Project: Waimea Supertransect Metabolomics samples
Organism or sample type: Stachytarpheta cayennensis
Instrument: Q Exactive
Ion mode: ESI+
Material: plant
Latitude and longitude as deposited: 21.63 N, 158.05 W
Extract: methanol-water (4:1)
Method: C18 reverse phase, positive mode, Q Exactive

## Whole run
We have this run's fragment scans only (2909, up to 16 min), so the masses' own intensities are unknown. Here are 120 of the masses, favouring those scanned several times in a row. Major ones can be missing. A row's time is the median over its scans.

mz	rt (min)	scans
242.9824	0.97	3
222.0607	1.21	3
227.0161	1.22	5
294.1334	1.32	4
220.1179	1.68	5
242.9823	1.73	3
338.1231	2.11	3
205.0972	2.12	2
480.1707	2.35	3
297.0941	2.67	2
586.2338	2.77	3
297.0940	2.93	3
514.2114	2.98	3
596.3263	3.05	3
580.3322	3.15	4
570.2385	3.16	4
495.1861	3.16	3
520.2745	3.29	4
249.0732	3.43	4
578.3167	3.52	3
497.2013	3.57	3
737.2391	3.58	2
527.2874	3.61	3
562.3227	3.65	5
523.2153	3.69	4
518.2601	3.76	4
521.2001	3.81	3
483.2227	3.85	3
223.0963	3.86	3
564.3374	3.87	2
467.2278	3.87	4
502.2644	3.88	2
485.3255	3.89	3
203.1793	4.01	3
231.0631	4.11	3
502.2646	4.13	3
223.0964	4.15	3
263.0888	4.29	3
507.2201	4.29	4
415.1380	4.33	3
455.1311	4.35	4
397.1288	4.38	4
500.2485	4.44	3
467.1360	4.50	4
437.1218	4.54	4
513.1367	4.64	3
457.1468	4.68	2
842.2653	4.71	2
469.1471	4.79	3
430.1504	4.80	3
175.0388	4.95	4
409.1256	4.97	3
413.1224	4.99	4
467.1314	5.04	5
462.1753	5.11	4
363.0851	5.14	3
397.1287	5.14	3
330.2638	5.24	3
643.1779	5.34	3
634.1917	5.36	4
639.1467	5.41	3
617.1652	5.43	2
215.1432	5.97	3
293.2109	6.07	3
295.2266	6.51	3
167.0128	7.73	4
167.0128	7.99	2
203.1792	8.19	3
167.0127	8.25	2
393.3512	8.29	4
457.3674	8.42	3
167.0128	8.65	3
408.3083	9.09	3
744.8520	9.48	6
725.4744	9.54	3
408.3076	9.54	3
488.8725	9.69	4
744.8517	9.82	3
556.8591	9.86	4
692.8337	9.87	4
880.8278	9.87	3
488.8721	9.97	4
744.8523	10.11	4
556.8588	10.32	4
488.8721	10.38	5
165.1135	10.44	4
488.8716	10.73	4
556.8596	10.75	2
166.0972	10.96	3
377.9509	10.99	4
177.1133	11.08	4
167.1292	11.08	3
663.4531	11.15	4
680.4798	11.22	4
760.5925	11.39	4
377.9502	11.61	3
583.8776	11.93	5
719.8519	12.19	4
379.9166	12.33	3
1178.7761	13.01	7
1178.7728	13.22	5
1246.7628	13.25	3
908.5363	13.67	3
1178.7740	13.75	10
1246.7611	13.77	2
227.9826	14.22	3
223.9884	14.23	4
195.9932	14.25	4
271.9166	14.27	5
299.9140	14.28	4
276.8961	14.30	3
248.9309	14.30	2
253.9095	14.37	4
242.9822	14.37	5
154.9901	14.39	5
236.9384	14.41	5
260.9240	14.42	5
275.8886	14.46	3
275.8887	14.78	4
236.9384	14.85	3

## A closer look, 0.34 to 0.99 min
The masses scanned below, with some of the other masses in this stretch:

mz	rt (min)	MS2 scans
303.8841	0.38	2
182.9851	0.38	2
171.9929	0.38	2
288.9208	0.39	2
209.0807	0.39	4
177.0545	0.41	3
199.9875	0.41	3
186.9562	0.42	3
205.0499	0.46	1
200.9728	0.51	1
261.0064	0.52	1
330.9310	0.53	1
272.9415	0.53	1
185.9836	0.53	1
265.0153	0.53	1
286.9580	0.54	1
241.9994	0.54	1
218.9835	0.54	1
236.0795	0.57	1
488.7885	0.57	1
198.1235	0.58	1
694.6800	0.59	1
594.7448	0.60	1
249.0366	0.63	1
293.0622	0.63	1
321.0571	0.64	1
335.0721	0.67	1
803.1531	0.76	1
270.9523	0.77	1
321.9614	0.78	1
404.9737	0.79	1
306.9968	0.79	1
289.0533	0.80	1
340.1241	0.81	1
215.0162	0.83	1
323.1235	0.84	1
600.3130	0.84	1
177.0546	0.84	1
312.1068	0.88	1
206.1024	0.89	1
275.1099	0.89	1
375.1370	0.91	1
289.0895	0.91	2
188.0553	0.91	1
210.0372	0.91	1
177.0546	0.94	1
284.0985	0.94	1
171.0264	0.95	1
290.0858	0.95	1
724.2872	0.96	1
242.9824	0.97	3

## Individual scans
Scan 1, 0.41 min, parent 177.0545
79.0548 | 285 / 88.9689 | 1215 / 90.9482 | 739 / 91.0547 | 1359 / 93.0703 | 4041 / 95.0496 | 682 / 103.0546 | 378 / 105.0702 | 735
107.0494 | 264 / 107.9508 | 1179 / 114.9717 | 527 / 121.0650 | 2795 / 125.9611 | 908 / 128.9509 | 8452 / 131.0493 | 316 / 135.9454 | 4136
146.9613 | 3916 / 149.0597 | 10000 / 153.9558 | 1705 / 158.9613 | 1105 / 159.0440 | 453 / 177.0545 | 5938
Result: Losses from the precursor: CO to 149.0597, C3H2O3 to 91.0547. Best ion formula, uncertain: C10H9O3+.

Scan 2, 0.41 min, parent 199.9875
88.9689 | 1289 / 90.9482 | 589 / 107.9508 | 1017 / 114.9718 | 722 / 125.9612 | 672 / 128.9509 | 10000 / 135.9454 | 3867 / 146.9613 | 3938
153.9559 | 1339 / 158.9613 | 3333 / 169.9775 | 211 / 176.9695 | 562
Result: Reads as inorganic or metal-containing ion.

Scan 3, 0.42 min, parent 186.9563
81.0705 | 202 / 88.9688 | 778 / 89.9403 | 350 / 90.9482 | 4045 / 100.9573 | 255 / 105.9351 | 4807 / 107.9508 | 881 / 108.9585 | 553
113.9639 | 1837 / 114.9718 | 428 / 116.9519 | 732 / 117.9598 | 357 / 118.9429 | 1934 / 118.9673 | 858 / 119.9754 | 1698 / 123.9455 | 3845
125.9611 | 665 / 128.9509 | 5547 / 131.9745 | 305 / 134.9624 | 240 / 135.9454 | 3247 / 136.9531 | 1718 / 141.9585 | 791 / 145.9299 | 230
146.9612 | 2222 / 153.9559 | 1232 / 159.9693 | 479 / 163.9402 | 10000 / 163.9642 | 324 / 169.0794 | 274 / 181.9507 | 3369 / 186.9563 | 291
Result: Reads as inorganic or metal-containing ion.

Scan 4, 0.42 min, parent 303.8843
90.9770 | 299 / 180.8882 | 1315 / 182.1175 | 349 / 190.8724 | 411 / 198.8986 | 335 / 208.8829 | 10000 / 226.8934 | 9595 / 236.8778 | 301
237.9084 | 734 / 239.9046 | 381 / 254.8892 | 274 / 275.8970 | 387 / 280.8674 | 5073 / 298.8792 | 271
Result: Reads as inorganic or metal-containing ion.

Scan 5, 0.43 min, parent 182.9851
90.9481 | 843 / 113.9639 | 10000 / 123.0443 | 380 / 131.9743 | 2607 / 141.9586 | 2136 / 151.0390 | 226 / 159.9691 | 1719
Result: Reads as inorganic or metal-containing ion.

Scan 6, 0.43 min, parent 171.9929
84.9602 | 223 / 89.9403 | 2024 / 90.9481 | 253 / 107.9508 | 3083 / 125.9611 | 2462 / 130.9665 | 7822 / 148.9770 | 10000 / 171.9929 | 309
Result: Reads as inorganic or metal-containing ion.

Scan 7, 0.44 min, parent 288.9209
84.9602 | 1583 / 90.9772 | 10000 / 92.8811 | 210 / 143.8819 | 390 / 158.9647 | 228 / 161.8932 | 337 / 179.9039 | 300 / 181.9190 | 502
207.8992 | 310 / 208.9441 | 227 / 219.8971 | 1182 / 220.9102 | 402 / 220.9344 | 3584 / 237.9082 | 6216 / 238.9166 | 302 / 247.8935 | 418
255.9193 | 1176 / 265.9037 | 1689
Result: Reads as inorganic or metal-containing ion.

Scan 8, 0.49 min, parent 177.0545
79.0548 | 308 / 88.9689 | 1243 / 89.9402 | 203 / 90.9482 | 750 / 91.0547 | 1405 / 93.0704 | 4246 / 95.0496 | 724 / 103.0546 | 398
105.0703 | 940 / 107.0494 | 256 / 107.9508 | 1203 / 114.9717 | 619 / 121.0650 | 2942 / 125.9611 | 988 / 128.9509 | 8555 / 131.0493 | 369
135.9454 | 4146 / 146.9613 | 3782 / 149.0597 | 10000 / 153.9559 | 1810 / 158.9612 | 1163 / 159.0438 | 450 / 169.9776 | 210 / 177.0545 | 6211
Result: Losses from the precursor: CO to 149.0597, C3H2O3 to 91.0547. Best ion formula, uncertain: C10H9O3+.

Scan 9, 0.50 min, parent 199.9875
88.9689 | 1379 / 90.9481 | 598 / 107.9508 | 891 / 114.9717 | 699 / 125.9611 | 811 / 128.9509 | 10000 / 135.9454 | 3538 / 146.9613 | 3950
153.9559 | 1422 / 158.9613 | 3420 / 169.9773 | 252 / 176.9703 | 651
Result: Reads as inorganic or metal-containing ion.

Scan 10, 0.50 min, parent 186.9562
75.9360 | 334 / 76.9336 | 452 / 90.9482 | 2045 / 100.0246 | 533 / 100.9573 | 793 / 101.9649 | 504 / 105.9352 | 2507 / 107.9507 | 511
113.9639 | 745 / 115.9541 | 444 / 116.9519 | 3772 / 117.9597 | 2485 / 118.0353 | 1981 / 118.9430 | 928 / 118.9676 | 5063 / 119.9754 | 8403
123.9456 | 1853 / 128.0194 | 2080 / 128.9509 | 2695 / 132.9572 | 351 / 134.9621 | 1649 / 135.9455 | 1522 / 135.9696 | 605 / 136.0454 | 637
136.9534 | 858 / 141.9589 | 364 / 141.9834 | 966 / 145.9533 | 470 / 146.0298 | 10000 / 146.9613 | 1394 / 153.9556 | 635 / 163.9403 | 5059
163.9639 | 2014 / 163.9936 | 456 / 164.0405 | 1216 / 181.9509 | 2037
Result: Reads as inorganic or metal-containing ion. A better scan would help confirm this.

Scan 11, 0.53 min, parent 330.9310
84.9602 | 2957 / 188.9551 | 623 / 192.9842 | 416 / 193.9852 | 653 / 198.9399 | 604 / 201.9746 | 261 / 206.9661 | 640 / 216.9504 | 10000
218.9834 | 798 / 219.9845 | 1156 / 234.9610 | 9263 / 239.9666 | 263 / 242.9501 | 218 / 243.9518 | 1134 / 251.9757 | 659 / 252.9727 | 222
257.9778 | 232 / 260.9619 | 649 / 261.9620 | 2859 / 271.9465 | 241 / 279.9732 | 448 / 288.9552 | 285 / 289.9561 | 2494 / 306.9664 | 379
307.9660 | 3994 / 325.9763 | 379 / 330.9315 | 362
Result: Reads as inorganic or metal-containing ion.

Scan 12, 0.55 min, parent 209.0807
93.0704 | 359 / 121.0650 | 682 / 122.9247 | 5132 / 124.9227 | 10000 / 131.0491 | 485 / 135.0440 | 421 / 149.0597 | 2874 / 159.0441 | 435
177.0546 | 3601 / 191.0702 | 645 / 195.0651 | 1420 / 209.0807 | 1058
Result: Losses from the precursor: CH4O to 177.0546, C2H4O2 to 149.0597. Composition C11H13O4+; not identified further. Much of the strong signal is not assigned to this ion.

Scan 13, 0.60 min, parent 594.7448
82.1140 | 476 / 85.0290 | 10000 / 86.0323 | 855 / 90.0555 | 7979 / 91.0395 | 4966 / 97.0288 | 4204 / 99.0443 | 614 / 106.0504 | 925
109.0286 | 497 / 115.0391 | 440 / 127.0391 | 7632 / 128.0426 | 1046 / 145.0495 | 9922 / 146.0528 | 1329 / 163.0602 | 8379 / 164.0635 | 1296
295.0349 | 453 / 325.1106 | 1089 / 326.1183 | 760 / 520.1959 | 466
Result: Low-mass fragments fit 127.0391 C6H7O3+, 97.0288 C5H5O2+, 91.0395 C3H7O3+, 90.0555 C3H8NO2+, 85.0290 C4H5O2+. No formula scored well. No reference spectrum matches.

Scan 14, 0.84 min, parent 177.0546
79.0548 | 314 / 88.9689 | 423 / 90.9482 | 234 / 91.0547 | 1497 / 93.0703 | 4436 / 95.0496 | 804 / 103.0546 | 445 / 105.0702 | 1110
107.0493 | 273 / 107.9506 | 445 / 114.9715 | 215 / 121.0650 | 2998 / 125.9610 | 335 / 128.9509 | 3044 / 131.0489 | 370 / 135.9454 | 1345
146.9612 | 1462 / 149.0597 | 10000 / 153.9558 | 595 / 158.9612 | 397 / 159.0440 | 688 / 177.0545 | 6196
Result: Losses from the precursor: CO to 149.0597, C3H2O3 to 91.0547. Best ion formula, uncertain: C10H9O3+.

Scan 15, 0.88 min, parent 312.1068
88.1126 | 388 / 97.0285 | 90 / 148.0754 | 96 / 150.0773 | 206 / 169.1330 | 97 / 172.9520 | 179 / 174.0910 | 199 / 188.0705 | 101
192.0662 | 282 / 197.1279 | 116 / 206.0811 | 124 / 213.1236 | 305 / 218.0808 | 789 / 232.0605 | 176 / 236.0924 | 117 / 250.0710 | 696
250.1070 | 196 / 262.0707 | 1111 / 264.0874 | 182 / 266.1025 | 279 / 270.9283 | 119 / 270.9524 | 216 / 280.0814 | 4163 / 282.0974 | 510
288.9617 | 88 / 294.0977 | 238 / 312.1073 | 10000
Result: Best ion formula, uncertain: C14H18NO7+.

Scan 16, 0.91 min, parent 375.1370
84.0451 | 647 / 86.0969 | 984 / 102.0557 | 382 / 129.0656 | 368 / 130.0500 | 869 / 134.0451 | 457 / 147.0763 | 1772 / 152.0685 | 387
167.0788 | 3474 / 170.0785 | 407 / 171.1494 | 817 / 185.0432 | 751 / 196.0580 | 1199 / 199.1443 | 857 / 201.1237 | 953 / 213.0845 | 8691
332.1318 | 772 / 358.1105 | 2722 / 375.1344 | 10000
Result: Losses from the precursor: NH3 to 358.1105, C6H10O5 to 213.0845. Low-mass fragments fit 171.1494 C9H19N2O+, 147.0763 C5H11N2O3+, 130.0500 C5H8NO3+, 86.0969 C5H12N+, 84.0451 C4H6NO+. Tentative formulas, best first: C13H24N2NaO9+ 0.82. If right, neutral C13H24N2O9, [M+Na]+. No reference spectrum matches.

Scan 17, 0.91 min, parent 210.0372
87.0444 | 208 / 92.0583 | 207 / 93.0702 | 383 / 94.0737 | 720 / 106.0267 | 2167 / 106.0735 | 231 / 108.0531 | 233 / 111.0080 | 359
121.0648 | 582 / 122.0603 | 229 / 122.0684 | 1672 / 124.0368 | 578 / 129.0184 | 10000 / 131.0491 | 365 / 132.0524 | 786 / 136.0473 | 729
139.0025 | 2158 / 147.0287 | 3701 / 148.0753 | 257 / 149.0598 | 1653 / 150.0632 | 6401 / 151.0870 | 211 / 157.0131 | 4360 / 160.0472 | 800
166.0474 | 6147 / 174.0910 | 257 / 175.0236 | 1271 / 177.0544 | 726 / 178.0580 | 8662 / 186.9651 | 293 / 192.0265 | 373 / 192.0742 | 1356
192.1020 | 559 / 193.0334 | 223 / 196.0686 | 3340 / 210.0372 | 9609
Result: Composition C7H9NNaO5+; not identified further. Class: Carboxylic acids and derivatives. This ion alone may not settle the call.

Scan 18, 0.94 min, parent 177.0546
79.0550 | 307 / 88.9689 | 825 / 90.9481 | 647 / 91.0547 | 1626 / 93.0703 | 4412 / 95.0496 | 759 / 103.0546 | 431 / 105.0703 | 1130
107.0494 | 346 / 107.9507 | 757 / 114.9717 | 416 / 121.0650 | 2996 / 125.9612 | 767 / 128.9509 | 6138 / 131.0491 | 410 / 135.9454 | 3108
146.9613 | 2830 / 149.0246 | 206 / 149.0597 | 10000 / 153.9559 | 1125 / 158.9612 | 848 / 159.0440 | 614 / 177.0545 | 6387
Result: Losses from the precursor: CO to 149.0597, C3H2O3 to 91.0547. Best ion formula, uncertain: C10H9O3+.

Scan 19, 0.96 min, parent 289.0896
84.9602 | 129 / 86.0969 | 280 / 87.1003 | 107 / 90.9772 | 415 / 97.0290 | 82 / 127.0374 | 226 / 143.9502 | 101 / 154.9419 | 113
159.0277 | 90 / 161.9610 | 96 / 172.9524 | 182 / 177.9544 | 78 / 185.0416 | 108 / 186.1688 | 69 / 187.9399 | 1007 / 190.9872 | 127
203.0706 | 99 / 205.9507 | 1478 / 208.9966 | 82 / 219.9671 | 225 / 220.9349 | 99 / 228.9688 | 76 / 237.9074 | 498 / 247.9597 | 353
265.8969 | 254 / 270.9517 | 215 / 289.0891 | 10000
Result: Losses from the precursor: C6H10O5 to 127.0374. Low-mass fragments fit 97.0290 C5H5O2+, 86.0969 C5H12N+. Commonly read as 86.0969 (leucine or isoleucine immonium), though other structures fit. No formula scored well. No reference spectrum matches.

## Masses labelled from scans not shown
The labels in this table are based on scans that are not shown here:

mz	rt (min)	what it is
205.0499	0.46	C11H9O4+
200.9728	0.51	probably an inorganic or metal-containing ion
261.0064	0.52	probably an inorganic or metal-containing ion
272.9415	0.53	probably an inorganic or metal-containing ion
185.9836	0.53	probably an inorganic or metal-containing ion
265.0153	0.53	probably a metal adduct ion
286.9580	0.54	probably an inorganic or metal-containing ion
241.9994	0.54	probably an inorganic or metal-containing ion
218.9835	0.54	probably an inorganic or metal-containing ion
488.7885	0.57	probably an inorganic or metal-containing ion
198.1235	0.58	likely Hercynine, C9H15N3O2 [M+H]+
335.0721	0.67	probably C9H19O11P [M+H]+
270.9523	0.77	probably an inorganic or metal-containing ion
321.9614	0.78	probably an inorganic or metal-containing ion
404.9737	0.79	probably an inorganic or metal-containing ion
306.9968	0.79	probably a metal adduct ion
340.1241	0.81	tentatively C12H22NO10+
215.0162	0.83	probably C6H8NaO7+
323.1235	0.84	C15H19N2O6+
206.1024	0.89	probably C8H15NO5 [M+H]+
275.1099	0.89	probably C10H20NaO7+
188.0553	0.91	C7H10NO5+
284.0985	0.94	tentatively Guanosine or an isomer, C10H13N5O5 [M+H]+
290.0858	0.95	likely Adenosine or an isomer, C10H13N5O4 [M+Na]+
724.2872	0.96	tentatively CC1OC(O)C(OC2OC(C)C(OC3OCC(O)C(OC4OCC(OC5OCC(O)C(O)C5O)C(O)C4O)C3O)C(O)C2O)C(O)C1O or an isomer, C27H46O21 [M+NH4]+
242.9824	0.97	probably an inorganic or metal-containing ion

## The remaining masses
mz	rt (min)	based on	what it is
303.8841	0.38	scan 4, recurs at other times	probably an inorganic or metal-containing ion (perhaps background, or a peak's tail)
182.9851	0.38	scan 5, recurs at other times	probably an inorganic or metal-containing ion (perhaps background, or a peak's tail)
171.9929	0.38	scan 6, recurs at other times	probably an inorganic or metal-containing ion (perhaps background, or a peak's tail)
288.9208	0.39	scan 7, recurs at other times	probably an inorganic or metal-containing ion (perhaps background, or a peak's tail)
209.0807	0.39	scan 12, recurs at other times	probably C11H13O4+ (the spectrum may be mixed) (perhaps background, or a peak's tail)
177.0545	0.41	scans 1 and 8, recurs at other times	tentatively C10H9O3+ (perhaps background, or a peak's tail)
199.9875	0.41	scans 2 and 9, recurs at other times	probably an inorganic or metal-containing ion (perhaps background, or a peak's tail)
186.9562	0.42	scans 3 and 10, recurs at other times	probably an inorganic or metal-containing ion (perhaps background, or a peak's tail)
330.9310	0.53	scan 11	probably an inorganic or metal-containing ion
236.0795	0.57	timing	probably [M+K]+ of the molecule that gives 198.1235 (likely Hercynine)
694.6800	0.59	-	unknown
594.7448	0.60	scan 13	unknown
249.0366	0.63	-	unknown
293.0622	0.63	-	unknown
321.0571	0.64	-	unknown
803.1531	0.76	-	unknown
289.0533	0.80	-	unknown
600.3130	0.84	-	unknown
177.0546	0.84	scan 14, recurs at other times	tentatively C10H9O3+ (perhaps background, or a peak's tail)
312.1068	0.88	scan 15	tentatively C14H18NO7+
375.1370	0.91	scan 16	unknown
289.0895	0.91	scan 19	unknown
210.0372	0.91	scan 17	probably C7H9NNaO5+
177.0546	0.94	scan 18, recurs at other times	tentatively C10H9O3+ (perhaps background, or a peak's tail)
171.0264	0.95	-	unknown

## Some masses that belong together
- At 0.58 min, 2 masses probably come from one molecule, likely Hercynine (C9H15N3O2): 198.1235 [M+H]+ and 236.0795 [M+K]+.